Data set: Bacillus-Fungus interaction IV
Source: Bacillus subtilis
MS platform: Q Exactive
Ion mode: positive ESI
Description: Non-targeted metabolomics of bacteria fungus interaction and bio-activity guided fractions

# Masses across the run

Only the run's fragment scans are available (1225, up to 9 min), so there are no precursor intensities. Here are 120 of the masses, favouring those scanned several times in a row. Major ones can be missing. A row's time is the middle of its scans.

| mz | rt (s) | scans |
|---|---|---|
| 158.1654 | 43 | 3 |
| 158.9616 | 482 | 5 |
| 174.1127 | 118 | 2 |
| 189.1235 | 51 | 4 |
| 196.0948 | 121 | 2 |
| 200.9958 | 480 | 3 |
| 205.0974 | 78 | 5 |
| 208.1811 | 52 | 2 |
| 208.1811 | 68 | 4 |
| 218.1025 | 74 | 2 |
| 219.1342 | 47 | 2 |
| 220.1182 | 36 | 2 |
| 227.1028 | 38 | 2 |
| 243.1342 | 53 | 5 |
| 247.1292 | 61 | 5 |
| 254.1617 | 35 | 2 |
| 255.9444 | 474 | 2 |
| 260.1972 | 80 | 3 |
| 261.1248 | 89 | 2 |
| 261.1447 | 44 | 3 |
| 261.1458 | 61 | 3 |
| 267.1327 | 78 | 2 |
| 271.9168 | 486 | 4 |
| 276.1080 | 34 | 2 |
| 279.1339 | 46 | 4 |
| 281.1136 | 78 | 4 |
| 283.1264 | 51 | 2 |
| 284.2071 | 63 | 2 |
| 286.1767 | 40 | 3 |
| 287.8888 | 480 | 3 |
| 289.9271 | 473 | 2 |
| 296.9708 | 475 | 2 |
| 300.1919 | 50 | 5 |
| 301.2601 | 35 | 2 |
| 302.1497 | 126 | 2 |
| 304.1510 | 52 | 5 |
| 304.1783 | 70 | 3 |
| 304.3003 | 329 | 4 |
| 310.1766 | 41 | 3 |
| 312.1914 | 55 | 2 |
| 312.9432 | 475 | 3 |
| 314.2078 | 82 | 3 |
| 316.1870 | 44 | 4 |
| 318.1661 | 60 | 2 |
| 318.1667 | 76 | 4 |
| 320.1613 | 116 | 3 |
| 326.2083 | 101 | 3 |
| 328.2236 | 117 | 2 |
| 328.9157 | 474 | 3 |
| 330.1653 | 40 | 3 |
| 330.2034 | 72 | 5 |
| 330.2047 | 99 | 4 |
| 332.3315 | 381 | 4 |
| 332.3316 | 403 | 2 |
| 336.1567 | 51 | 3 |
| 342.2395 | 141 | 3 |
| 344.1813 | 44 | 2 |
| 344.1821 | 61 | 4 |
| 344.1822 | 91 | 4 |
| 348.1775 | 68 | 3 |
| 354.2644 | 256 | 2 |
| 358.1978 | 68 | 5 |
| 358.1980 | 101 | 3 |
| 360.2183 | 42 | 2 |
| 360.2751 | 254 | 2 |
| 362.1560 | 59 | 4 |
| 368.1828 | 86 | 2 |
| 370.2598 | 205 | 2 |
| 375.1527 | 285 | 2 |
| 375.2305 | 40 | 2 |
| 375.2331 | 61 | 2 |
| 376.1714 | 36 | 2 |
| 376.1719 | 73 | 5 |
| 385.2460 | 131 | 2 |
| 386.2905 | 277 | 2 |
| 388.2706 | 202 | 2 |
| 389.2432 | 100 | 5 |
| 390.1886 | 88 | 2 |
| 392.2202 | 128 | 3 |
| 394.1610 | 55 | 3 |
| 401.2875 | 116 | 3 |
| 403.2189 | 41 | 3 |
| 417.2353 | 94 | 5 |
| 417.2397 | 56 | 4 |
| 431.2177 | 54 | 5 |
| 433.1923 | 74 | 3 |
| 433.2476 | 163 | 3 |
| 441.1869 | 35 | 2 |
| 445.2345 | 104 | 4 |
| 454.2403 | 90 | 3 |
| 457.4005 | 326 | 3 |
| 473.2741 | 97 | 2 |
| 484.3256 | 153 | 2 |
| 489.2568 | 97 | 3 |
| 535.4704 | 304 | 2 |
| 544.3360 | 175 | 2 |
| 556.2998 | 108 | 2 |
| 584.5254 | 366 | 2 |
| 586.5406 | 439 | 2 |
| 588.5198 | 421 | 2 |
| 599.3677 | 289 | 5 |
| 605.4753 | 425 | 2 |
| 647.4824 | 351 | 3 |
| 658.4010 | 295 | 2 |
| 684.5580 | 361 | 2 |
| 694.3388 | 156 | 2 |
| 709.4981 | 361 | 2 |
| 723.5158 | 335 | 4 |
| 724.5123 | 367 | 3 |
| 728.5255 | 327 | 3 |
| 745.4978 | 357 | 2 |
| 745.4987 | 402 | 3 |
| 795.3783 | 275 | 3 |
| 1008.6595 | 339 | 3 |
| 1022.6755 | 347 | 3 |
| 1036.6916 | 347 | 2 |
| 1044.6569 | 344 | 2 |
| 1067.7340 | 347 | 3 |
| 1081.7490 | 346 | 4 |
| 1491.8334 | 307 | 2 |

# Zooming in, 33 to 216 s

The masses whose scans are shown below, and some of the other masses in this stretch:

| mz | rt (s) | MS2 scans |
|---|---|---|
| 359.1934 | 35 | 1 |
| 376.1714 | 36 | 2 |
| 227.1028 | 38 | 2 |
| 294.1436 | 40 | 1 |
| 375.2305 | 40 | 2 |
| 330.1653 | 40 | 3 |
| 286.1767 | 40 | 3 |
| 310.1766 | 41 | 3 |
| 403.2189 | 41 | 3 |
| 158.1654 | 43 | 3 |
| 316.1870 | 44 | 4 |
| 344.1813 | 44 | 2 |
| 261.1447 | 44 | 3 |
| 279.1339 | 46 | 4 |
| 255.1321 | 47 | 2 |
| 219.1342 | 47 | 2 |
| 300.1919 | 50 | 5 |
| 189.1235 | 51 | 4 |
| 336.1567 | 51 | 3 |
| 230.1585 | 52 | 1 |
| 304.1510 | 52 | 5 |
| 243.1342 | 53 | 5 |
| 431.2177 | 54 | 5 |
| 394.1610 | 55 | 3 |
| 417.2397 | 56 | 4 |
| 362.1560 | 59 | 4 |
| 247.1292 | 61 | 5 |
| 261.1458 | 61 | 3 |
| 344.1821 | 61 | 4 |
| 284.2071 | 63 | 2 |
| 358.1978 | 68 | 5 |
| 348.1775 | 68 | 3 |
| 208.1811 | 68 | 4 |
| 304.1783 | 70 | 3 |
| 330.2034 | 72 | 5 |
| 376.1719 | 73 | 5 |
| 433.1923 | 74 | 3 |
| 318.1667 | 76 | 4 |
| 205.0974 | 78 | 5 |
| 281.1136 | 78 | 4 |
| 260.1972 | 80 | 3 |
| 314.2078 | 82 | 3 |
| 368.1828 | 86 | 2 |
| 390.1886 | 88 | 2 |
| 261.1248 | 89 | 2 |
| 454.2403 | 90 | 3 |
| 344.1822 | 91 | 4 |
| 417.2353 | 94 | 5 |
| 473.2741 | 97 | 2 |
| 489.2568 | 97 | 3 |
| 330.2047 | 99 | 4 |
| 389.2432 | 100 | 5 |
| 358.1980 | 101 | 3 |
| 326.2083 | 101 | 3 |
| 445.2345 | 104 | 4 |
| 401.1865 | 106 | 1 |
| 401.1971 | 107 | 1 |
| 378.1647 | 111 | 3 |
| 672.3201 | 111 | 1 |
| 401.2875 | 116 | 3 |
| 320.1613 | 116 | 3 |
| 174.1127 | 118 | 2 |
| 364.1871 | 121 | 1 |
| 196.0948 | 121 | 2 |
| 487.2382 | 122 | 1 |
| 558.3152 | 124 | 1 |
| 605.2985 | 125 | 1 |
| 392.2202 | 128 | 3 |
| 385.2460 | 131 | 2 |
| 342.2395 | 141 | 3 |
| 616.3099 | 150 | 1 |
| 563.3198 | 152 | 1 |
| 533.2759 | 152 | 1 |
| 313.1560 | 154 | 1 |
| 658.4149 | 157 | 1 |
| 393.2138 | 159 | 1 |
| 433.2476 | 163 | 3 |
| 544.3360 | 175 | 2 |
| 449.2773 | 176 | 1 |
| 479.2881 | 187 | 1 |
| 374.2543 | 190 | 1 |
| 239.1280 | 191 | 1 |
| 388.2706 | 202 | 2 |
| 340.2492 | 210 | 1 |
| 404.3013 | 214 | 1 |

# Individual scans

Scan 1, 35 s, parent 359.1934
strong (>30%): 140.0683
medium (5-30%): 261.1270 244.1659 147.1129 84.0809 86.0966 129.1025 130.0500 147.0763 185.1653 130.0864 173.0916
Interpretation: Low-mass fragments fit 173.0916 C7H13N2O3+, 147.1129 C6H15N2O2+, 147.0763 C5H11N2O3+, 130.0864 C6H12NO2+, 130.0500 C5H8NO3+, 129.1025 C6H13N2O+, 86.0966 C5H12N+, 84.0809 C5H10N+.

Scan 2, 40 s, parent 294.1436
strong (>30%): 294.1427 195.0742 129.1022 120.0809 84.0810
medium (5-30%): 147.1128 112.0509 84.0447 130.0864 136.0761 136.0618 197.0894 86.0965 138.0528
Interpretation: C12H21N3NaO4+; most likely C12H21N3O4 as [M+Na]+. No structure assigned. This scan alone may not settle the call. Confidence 0.84.
Peak assignments: 84.0447 = C4H6NO+; 84.0810 = C5H10N+; 86.0965 = C5H12N+; 112.0509 = C4H6N3O+ (loss of C8H15NaO3); 120.0809 = C8H10N+ (loss of C4H11N2NaO4); 129.1022 = C6H13N2O+ (loss of C6H8NNaO3); 130.0864 = C6H12NO2+ (loss of C6H9N2NaO2); 136.0761 = C8H10NO+ (loss of C4H11N2NaO3); 138.0528 = C5H9NNaO2+ (loss of C7H12N2O2); 147.1128 = C6H15N2O2+ (loss of C6H6NNaO2); 195.0742 = C7H12N2NaO3+ (loss of C5H9NO); 197.0894 = C7H14N2NaO3+ (loss of C5H7NO); 294.1427 = precursor

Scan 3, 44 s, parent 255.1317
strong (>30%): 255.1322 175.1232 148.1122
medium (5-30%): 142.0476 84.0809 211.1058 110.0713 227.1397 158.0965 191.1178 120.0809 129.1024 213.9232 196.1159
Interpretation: C10H20N2NaO4+; most likely C10H20N2O4 as [M+Na]+. No structure assigned.

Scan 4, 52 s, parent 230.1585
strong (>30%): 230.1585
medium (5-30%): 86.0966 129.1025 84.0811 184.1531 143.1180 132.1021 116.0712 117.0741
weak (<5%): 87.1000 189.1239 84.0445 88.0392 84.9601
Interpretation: C11H21N2O3+; most likely C11H20N2O3 as [M+H]+. No structure assigned. Confidence 0.88. Likely class: Carboxylic acids and derivatives. What was isolated is the M+1 isotope of that ion.

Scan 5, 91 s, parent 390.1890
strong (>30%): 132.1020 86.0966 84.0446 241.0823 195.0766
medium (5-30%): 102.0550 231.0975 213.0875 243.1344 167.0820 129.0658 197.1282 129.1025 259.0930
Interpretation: [M+H]+ of C16H27N3O8; a weak lead is Glu-Glu-Leu, CC(C)CC(NC(=O)C(CCC(=O)O)NC(=O)C(N)CCC(=O)O)C(=O)O or something close to it. Confidence 0.52. Likely class: Polypeptides.
Peak assignments: 84.0446 = C4H6NO+; 86.0966 = C5H12N+; 102.0550 = C4H8NO2+; 129.0658 = C5H9N2O2+; 129.1025 = C6H13N2O+; 132.1020 = C6H14NO2+; 167.0820 = C8H11N2O2+; 195.0766 = C9H11N2O3+ (loss of C7H17NO5); 197.1282 = C10H17N2O2+ (loss of C6H11NO6); 213.0875 = C9H13N2O4+ (loss of C7H15NO4); 231.0975 = C9H15N2O5+ (loss of C7H13NO3); 241.0823 = C10H13N2O5+ (loss of C6H15NO3); 243.1344 = C11H19N2O4+ (loss of C5H9NO4); 259.0930 = C10H15N2O6+ (loss of C6H13NO2)
Ranked candidates for C16H27N3O8 [M+H]+: Glu-Glu-Leu, CC(C)CC(NC(=O)C(CCC(=O)O)NC(=O)C(N)CCC(=O)O)C(=O)O (0.34); Glu-Glu-Ile, CCC(C)C(NC(=O)C(CCC(=O)O)NC(=O)C(N)CCC(=O)O)C(=O)O (0.10); not listed (0.56)

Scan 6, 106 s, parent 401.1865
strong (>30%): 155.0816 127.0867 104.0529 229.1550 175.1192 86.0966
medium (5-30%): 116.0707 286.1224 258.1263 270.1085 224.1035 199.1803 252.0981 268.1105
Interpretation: Best ion formula, uncertain: C17H29N4O5S+. Confidence 0.53.
Peak assignments: 86.0966 = C5H12N+; 104.0529 = C4H10NS+; 116.0707 = C5H10NO2+; 127.0867 = C6H11N2O+; 155.0816 = C7H11N2O2+; 175.1192 = C6H15N4O2+; 199.1803 = C11H23N2O+; 224.1035 = C10H14N3O3+ (loss of C7H15NO2S); 229.1550 = C11H21N2O3+ (loss of C6H8N2O2S); 252.0981 = C11H14N3O4+ (loss of C6H15NOS); 258.1263 = C11H20N3O2S+ (loss of C6H9NO3); 270.1085 = C11H16N3O5+ (loss of C6H13NS); 286.1224 = C12H20N3O3S+ (loss of C5H9NO2)

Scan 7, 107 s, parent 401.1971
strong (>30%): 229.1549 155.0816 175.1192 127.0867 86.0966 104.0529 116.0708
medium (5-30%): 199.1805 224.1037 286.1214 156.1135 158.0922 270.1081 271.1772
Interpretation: Low-mass fragments fit 158.0922 C6H12N3O2+, 156.1135 C7H14N3O+, 155.0816 C7H11N2O2+, 127.0867 C6H11N2O+, 116.0708 C5H10NO2+, 86.0966 C5H12N+. Ranked ion formulas (unconfirmed): C16H29N6O4S+, score 0.15.

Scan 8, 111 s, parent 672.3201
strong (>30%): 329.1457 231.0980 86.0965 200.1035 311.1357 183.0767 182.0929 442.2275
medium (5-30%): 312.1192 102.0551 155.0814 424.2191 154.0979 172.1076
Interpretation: Low-mass fragments fit 172.1076 C7H14N3O2+, 154.0979 C7H12N3O+, 102.0551 C4H8NO2+, 86.0965 C5H12N+.

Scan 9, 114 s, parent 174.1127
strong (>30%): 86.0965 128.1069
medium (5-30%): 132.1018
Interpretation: [M+H]+ of C8H15NO3; a weak lead is N-acetyl-l-leucine, CC(=O)NC(CC(C)C)C(=O)O or something close to it. Confidence 0.63. Likely class: Carboxylic acids and derivatives.
Peak assignments: 86.0965 = C5H12N+ (loss of C3H4O3); 128.1069 = C7H14NO+ (loss of CH2O2); 132.1018 = C6H14NO2+ (loss of C2H2O)

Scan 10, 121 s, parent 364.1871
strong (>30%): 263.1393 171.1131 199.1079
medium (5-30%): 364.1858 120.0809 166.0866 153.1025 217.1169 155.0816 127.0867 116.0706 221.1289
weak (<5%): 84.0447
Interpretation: [M+H]+ of C18H25N3O5; probably Thr-Pro-Phe, CC(O)C(N)C(=O)N1CCCC1C(=O)NC(Cc1ccccc1)C(=O)O or a near isomer. Confidence 0.76. Likely class: Polypeptides.
Peak assignments: 84.0447 = C4H6NO+; 116.0706 = C5H10NO2+; 120.0809 = C8H10N+; 127.0867 = C6H11N2O+; 153.1025 = C8H13N2O+; 155.0816 = C7H11N2O2+; 166.0866 = C9H12NO2+ (loss of C9H14N2O3); 171.1131 = C8H15N2O2+ (loss of C10H11NO3); 199.1079 = C9H15N2O3+ (loss of C9H11NO2); 221.1289 = C12H17N2O2+ (loss of C6H9NO3); 263.1393 = C14H19N2O3+ (loss of C4H7NO2); 364.1858 = precursor

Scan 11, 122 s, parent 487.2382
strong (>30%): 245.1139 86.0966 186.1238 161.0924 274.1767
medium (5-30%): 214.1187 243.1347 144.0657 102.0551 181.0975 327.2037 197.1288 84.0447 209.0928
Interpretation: C21H35N4O9+; most likely C21H34N4O9 as [M+H]+. No structure assigned. This scan alone may not settle the call. Confidence 0.71.
Peak assignments: 84.0447 = C4H6NO+; 86.0966 = C5H12N+; 102.0551 = C4H8NO2+; 144.0657 = C6H10NO3+; 161.0924 = C6H13N2O3+; 181.0975 = C9H13N2O2+; 186.1238 = C8H16N3O2+; 197.1288 = C10H17N2O2+; 209.0928 = C10H13N2O3+; 214.1187 = C9H16N3O3+; 243.1347 = C11H19N2O4+; 245.1139 = C10H17N2O5+; 274.1767 = C12H24N3O4+; 327.2037 = C15H27N4O4+ (loss of C6H8O5)

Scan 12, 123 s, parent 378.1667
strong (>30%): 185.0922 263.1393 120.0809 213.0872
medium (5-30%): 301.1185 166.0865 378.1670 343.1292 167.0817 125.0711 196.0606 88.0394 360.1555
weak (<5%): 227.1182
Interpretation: [M+H]+ of C18H23N3O6; a weak lead is Asp-Pro-Phe, NC(CC(=O)O)C(=O)N1CCCC1C(=O)NC(Cc1ccccc1)C(=O)O or something close to it. Confidence 0.54. Likely class: Polypeptides.
Peak assignments: 88.0394 = C3H6NO2+; 120.0809 = C8H10N+; 125.0711 = C6H9N2O+; 166.0865 = C9H12NO2+; 167.0817 = C8H11N2O2+; 185.0922 = C8H13N2O3+ (loss of C10H11NO3); 196.0606 = C9H10NO4+ (loss of C9H14N2O2); 213.0872 = C9H13N2O4+ (loss of C9H11NO2); 227.1182 = C14H15N2O+ (loss of C4H9NO5); 263.1393 = C14H19N2O3+ (loss of C4H5NO3); 301.1185 = C16H17N2O4+ (loss of C2H7NO2); 343.1292 = C18H19N2O5+ (loss of H2O + NH3); 360.1555 = C18H22N3O5+ (loss of H2O); 378.1670 = precursor

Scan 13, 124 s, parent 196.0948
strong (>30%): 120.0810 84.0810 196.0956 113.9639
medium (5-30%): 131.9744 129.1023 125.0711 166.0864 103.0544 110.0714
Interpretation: Appears at about the same time as scan 9, and together they fit one molecule, C8H15NO3, as [M+H]+ there and [M+Na]+ here. That would make the ion C8H15NNaO3+.
Peak assignments: 84.0810 = C5H10N+ (loss of C3H5NaO3); 103.0544 = C8H7+; 120.0810 = C8H10N+; 196.0956 = precursor
Ranked candidates for C8H15NO3 [M+Na]+: N-acetyl-l-leucine, CC(=O)NC(CC(C)C)C(=O)O (0.37); N-Acetyl-allo-isoleucine, CCC(C)C(NC(C)=O)C(=O)O (0.14); not listed (0.49)

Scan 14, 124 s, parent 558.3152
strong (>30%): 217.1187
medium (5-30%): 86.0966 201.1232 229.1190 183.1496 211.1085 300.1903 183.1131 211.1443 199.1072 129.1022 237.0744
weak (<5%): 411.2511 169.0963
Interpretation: C25H44N5O9+; most likely C25H43N5O9 as [M+H]+. No structure assigned. Confidence 0.82. Likely class: Polypeptides.
Peak assignments: 86.0966 = C5H12N+; 129.1022 = C6H13N2O+; 183.1131 = C9H15N2O2+; 183.1496 = C10H19N2O+; 199.1072 = C9H15N2O3+; 201.1232 = C9H17N2O3+; 211.1085 = C10H15N2O3+; 211.1443 = C11H19N2O2+; 217.1187 = C9H17N2O4+; 229.1190 = C10H17N2O4+; 411.2511 = C21H35N2O6+ (loss of C4H9N3O3)

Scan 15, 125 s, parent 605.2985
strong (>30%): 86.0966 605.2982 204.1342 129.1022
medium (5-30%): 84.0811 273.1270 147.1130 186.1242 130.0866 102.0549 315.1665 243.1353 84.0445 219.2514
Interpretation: C25H45N6O9S+; most likely C25H44N6O9S as [M+H]+. No structure assigned. Confidence 0.81. Likely class: Polypeptides.
Peak assignments: 84.0445 = C4H6NO+; 84.0811 = C5H10N+; 86.0966 = C5H12N+; 102.0549 = C4H8NO2+; 129.1022 = C6H13N2O+; 130.0866 = C6H12NO2+; 147.1130 = C6H15N2O2+; 186.1242 = C8H16N3O2+; 204.1342 = C8H18N3O3+; 243.1353 = C12H15N6+; 605.2982 = precursor

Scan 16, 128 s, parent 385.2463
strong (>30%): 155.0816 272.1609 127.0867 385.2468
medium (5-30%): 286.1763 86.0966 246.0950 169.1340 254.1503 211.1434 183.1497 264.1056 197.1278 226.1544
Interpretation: C18H33N4O5+; most likely C18H32N4O5 as [M+H]+. No structure assigned. Confidence 0.74. Likely class: Polypeptides.
Peak assignments: 86.0966 = C5H12N+; 127.0867 = C6H11N2O+; 155.0816 = C7H11N2O2+; 169.1340 = C9H17N2O+; 183.1497 = C10H19N2O+; 197.1278 = C10H17N2O2+ (loss of C8H16N2O3); 211.1434 = C11H19N2O2+ (loss of C7H14N2O3); 226.1544 = C11H20N3O2+ (loss of C7H13NO3); 254.1503 = C12H20N3O3+ (loss of C6H13NO2); 272.1609 = C12H22N3O4+ (loss of C6H11NO); 286.1763 = C13H24N3O4+ (loss of C5H9NO); 385.2468 = precursor

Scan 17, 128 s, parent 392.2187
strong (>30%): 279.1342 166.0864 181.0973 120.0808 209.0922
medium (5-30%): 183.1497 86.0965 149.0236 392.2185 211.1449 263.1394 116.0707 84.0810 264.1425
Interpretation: [M+H]+ of C20H29N3O5; a weak lead is Ile-Pro-Tyr, CCC(C)C(N)C(=O)N1CCCC1C(=O)NC(Cc1ccc(O)cc1)C(=O)O or something close to it. Confidence 0.51.
Peak assignments: 84.0810 = C5H10N+; 86.0965 = C5H12N+; 116.0707 = C5H10NO2+; 120.0808 = C8H10N+; 149.0236 = C8H5O3+; 166.0864 = C9H12NO2+; 181.0973 = C9H13N2O2+; 183.1497 = C10H19N2O+; 209.0922 = C10H13N2O3+ (loss of C10H17NO2); 211.1449 = C11H19N2O2+ (loss of C9H11NO3); 263.1394 = C14H19N2O3+ (loss of C6H11NO2); 279.1342 = C14H19N2O4+ (loss of C6H11NO); 392.2185 = precursor

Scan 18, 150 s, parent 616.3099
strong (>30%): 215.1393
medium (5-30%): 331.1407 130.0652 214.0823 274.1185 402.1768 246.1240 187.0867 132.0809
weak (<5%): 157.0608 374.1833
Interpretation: C29H42N7O8+; most likely C29H41N7O8 as [M+H]+. No structure assigned. Confidence 0.92. Likely class: Polypeptides.
Peak assignments: 130.0652 = C9H8N+; 132.0809 = C9H10N+; 157.0608 = C6H9N2O3+; 187.0867 = C11H11N2O+; 214.0823 = C8H12N3O4+; 215.1393 = C10H19N2O3+; 246.1240 = C13H16N3O2+; 274.1185 = C14H16N3O3+; 331.1407 = C16H19N4O4+; 374.1833 = C18H24N5O4+; 402.1768 = C19H24N5O5+
Ranked candidates for C29H41N7O8 [M+H]+: CC(NC(=O)CNC(=O)C(Cc1c[nH]c2ccccc12)NC(=O)C(N)CO)C(=O)N1CCCC1C(=O)NC(C(=O)O)C(C)C (in silico) (0.13); not listed (0.87)

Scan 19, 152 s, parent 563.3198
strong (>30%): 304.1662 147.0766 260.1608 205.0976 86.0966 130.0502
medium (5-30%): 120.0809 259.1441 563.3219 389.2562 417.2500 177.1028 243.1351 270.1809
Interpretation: C27H43N6O7+; most likely C27H42N6O7 as [M+H]+. No structure assigned. Confidence 0.97. Likely class: Polypeptides.
Peak assignments: 86.0966 = C5H12N+; 120.0809 = C8H10N+; 130.0502 = C5H8NO3+; 147.0766 = C5H11N2O3+; 177.1028 = C10H13N2O+; 205.0976 = C11H13N2O2+; 259.1441 = C15H19N2O2+; 260.1608 = C11H22N3O4+; 270.1809 = C13H24N3O3+; 304.1662 = C16H22N3O3+; 389.2562 = C21H33N4O3+ (loss of C6H10N2O4); 417.2500 = C22H33N4O4+ (loss of C5H10N2O3); 563.3219 = precursor

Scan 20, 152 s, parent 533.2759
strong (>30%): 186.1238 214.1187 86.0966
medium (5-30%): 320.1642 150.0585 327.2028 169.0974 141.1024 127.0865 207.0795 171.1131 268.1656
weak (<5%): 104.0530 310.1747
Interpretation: C22H41N6O7S+; most likely C22H40N6O7S as [M+H]+. No structure assigned. Confidence 0.91. Likely class: Carboxylic acids and derivatives.
Peak assignments: 86.0966 = C5H12N+; 104.0530 = C4H10NS+; 127.0865 = C6H11N2O+; 141.1024 = C7H13N2O+; 150.0585 = C5H12NO2S+; 169.0974 = C8H13N2O2+; 171.1131 = C8H15N2O2+; 186.1238 = C8H16N3O2+; 207.0795 = C7H15N2O3S+; 214.1187 = C9H16N3O3+; 268.1656 = C13H22N3O3+; 327.2028 = C15H27N4O4+
Ranked candidates for C22H40N6O7S [M+H]+: CSCCC(NC(=O)CNC(=O)C(CC(C)C)NC(=O)C(NC(=O)C(N)CC(N)=O)C(C)C)C(=O)O (in silico) (0.17); not listed (0.83)

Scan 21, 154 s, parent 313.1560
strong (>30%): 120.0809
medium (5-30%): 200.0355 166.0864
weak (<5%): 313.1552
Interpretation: [M+H]+, C18H20N2O3, NC(Cc1ccccc1)C(=O)NC(Cc1ccccc1)C(=O)O, Phe-Phe [level 2]. (Carboxylic acids and derivatives).
Peak assignments: 120.0809 = C8H10N+ phenylalanine immonium; 166.0864 = C9H12NO2+ (*NC(Cc1ccccc1)C(=O)O); 313.1552 = precursor

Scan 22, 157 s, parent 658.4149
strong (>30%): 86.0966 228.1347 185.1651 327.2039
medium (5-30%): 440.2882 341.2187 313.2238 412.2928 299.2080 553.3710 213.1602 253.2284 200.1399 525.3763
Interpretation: C30H56N7O9+; most likely C30H55N7O9 as [M+H]+. No structure assigned. Confidence 0.98.
Peak assignments: 86.0966 = C5H12N+; 185.1651 = C10H21N2O+; 200.1399 = C9H18N3O2+; 213.1602 = C11H21N2O2+; 228.1347 = C10H18N3O3+; 253.2284 = C15H29N2O+; 299.2080 = C14H27N4O3+; 313.2238 = C15H29N4O3+; 327.2039 = C15H27N4O4+; 412.2928 = C20H38N5O4+; 440.2882 = C21H38N5O5+; 553.3710 = C27H49N6O6+ (loss of C3H7NO3)

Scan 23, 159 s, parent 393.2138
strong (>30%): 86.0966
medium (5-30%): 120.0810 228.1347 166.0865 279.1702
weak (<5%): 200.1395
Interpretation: C19H29N4O5+; most likely C19H28N4O5 as [M+H]+. No structure assigned. Confidence 1.00. Likely class: Polypeptides.
Peak assignments: 86.0966 = C5H12N+; 120.0810 = C8H10N+; 166.0865 = C9H12NO2+; 200.1395 = C9H18N3O2+ (loss of C10H11NO3); 228.1347 = C10H18N3O3+ (loss of C9H11NO2); 279.1702 = C15H23N2O3+ (loss of C4H6N2O2)
Ranked candidates for C19H28N4O5 [M+H]+: CC(C)CC(NC(=O)CNC(=O)CN)C(=O)NC(Cc1ccccc1)C(=O)O (in silico) (0.17); not listed (0.83)

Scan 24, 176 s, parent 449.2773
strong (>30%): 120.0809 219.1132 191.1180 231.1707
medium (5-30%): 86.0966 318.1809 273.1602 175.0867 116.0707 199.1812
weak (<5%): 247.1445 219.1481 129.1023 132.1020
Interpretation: C23H37N4O5+; most likely C23H36N4O5 as [M+H]+. No structure assigned. Confidence 0.96. Likely class: Polypeptides.
Peak assignments: 86.0966 = C5H12N+; 116.0707 = C5H10NO2+; 120.0809 = C8H10N+; 129.1023 = C6H13N2O+; 132.1020 = C6H14NO2+; 175.0867 = C10H11N2O+; 191.1180 = C11H15N2O+; 199.1812 = C11H23N2O+; 219.1132 = C12H15N2O2+; 231.1707 = C11H23N2O3+; 247.1445 = C14H19N2O2+; 273.1602 = C16H21N2O2+ (loss of C7H16N2O3); 318.1809 = C17H24N3O3+ (loss of C6H13NO2)

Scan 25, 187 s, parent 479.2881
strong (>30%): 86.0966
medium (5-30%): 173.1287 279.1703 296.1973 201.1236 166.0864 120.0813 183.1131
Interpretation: C24H39N4O6+; most likely C24H38N4O6 as [M+H]+. No structure assigned. Confidence 0.97. Likely class: Polypeptides.
Peak assignments: 86.0966 = C5H12N+; 120.0813 = C8H10N+; 166.0864 = C9H12NO2+; 173.1287 = C8H17N2O2+; 183.1131 = C9H15N2O2+; 201.1236 = C9H17N2O3+; 279.1703 = C15H23N2O3+; 296.1973 = C15H26N3O3+ (loss of C9H13NO3)

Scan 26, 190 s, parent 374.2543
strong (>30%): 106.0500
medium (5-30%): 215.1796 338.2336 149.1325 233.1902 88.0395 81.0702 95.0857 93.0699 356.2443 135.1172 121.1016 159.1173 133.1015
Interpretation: C19H36NO6+; most likely C19H35NO6 as [M+H]+. No structure assigned. Confidence 0.99.
Peak assignments: 81.0702 = C6H9+; 88.0395 = C3H6NO2+; 93.0699 = C7H9+; 95.0857 = C7H11+; 106.0500 = C3H8NO3+; 121.1016 = C9H13+; 133.1015 = C10H13+; 135.1172 = C10H15+; 149.1325 = C11H17+; 159.1173 = C12H15+; 215.1796 = C16H23+; 233.1902 = C16H25O+; 338.2336 = C19H32NO4+ (loss of 2 H2O); 356.2443 = C19H34NO5+ (loss of H2O)

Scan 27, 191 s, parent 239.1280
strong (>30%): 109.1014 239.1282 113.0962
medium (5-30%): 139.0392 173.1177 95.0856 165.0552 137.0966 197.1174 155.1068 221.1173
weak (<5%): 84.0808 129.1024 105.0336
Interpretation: C13H19O4+; most likely C13H18O4 as [M+H]+. No structure assigned. Confidence 0.77.
Peak assignments: 95.0856 = C7H11+ (loss of C6H8O4); 105.0336 = C7H5O+ (loss of C6H14O3); 109.1014 = C8H13+ (loss of C5H6O4); 113.0962 = C7H13O+ (loss of C6H6O3); 137.0966 = C9H13O+ (loss of C4H6O3); 139.0392 = C7H7O3+ (loss of C6H12O); 155.1068 = C9H15O2+ (loss of C4H4O2); 165.0552 = C9H9O3+ (loss of C4H10O); 173.1177 = C9H17O3+ (loss of C4H2O); 197.1174 = C11H17O3+ (loss of C2H2O); 221.1173 = C13H17O3+ (loss of H2O); 239.1282 = precursor

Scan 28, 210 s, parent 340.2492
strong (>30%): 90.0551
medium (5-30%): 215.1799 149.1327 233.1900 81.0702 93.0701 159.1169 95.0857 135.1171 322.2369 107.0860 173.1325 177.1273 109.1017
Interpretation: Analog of FA 16:2 amide of alanine; mass difference +15.9949, +O. Likely C19H33NO4, observed as [M+H]+. The formula is firmer than the structure.
Peak assignments: 81.0702 = C6H9+; 90.0551 = C3H8NO2+; 93.0701 = C7H9+; 95.0857 = C7H11+; 107.0860 = C8H11+; 109.1017 = C8H13+; 135.1171 = C10H15+; 149.1327 = C11H17+ (loss of C8H17NO4); 177.1273 = C12H17O+ (loss of C7H17NO3); 233.1900 = C16H25O+ (loss of C3H9NO3)

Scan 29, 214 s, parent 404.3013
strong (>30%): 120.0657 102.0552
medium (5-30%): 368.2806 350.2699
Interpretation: C21H42NO6+; most likely C21H41NO6 as [M+H]+. No structure assigned. Confidence 0.87.
Peak assignments: 102.0552 = C4H8NO2+; 120.0657 = C4H10NO3+; 350.2699 = C21H36NO3+ (loss of 3 H2O); 368.2806 = C21H38NO4+ (loss of 2 H2O)

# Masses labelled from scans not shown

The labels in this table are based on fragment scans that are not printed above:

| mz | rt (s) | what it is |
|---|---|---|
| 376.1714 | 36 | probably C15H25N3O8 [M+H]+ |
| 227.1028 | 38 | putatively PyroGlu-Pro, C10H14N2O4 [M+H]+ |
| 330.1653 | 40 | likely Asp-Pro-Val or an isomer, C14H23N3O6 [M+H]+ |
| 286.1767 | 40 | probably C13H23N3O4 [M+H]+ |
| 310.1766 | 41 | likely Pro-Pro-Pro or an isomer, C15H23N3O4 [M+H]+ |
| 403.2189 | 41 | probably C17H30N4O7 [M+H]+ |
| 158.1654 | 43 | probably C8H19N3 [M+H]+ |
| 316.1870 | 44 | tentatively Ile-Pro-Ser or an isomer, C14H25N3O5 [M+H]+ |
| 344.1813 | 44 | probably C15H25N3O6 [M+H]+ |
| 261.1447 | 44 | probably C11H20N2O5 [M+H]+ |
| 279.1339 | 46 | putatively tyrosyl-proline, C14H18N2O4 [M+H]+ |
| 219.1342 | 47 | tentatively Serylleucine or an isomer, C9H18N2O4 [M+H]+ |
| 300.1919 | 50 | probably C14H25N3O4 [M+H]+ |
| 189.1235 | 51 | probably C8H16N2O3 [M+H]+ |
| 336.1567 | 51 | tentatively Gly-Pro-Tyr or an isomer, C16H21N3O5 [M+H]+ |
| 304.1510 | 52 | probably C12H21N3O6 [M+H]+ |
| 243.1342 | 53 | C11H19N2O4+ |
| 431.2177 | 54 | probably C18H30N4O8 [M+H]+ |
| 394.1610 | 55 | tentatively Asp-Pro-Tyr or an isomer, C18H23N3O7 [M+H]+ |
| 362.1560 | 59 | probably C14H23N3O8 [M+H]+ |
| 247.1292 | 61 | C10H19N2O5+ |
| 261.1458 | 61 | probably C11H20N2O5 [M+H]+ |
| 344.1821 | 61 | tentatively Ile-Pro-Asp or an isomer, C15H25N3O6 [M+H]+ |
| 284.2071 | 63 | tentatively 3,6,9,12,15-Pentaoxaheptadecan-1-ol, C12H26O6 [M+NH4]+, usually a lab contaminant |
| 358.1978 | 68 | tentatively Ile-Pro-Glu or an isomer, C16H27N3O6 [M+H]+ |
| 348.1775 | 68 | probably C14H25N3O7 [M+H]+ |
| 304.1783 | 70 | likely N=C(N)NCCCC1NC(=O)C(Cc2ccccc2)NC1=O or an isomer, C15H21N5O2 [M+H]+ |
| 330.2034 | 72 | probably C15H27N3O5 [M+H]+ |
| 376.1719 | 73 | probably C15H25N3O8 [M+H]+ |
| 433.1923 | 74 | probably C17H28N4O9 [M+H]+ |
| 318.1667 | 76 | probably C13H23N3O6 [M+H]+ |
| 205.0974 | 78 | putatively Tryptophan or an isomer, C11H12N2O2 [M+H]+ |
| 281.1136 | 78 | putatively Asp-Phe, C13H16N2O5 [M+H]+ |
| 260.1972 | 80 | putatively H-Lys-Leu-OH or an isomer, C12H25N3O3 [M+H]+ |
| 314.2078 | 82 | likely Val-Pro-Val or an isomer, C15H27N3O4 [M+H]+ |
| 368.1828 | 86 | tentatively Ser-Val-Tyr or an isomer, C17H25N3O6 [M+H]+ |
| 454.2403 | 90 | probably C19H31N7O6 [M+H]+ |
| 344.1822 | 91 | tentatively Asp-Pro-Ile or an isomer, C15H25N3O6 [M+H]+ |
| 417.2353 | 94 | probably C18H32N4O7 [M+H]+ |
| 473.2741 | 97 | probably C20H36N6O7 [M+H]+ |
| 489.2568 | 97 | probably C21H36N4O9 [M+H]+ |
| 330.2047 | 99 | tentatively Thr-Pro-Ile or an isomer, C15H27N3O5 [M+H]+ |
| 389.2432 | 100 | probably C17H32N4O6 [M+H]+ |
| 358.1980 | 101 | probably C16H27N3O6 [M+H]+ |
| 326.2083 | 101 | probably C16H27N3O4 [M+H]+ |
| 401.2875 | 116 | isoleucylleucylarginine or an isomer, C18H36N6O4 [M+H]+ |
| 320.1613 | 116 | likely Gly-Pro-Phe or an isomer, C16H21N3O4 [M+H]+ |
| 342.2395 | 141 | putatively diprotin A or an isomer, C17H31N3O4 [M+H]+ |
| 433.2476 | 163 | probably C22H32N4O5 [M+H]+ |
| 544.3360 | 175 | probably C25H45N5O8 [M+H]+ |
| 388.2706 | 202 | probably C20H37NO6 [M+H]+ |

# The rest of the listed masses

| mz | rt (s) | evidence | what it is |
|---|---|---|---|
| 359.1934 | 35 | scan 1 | unknown |
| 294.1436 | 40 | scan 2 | probably C12H21N3O4 [M+Na]+ |
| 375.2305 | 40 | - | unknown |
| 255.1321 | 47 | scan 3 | probably C10H20N2O4 [M+Na]+ |
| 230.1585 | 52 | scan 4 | perhaps an isotope peak of C11H21N2O3+ |
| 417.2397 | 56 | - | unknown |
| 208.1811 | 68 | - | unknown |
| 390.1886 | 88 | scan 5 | tentatively Glu-Glu-Leu or an isomer, C16H27N3O8 [M+H]+ |
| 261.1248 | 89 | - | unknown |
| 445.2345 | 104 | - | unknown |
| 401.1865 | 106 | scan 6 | tentatively C17H29N4O5S+ |
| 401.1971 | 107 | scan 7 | unknown |
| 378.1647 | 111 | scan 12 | tentatively Asp-Pro-Phe or an isomer, C18H23N3O6 [M+H]+ |
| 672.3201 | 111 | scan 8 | unknown |
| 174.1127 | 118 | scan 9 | tentatively N-acetyl-l-leucine or an isomer, C8H15NO3 [M+H]+ |
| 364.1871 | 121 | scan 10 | likely Thr-Pro-Phe or an isomer, C18H25N3O5 [M+H]+ |
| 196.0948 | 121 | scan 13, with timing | probably [M+Na]+ of the molecule that gives 174.1127 (tentatively N-acetyl-l-leucine or an isomer) |
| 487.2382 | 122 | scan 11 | probably C21H34N4O9 [M+H]+ |
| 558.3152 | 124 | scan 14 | probably C25H43N5O9 [M+H]+ |
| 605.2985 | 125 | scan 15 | probably C25H44N6O9S [M+H]+ |
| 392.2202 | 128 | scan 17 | tentatively Ile-Pro-Tyr or an isomer, C20H29N3O5 [M+H]+ |
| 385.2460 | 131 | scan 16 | probably C18H32N4O5 [M+H]+ |
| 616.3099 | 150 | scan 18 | probably C29H41N7O8 [M+H]+ |
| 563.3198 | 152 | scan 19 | probably C27H42N6O7 [M+H]+ |
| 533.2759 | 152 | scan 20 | probably C22H40N6O7S [M+H]+ |
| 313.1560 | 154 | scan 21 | putatively Phe-Phe, C18H20N2O3 [M+H]+ |
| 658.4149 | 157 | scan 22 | probably C30H55N7O9 [M+H]+ |
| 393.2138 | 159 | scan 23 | probably C19H28N4O5 [M+H]+ |
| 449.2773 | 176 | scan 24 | probably C23H36N4O5 [M+H]+ |
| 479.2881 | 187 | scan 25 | probably C24H38N4O6 [M+H]+ |
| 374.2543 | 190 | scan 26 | probably C19H35NO6 [M+H]+ |
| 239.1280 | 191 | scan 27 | probably C13H18O4 [M+H]+ |
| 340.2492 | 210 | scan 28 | probably C19H33NO4 [M+H]+ |
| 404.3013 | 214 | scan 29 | probably C21H41NO6 [M+H]+ |

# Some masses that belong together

- At 118 s, 2 masses probably come from one molecule, tentatively N-acetyl-l-leucine or an isomer (C8H15NO3): 174.1127 [M+H]+ and 196.0948 [M+Na]+.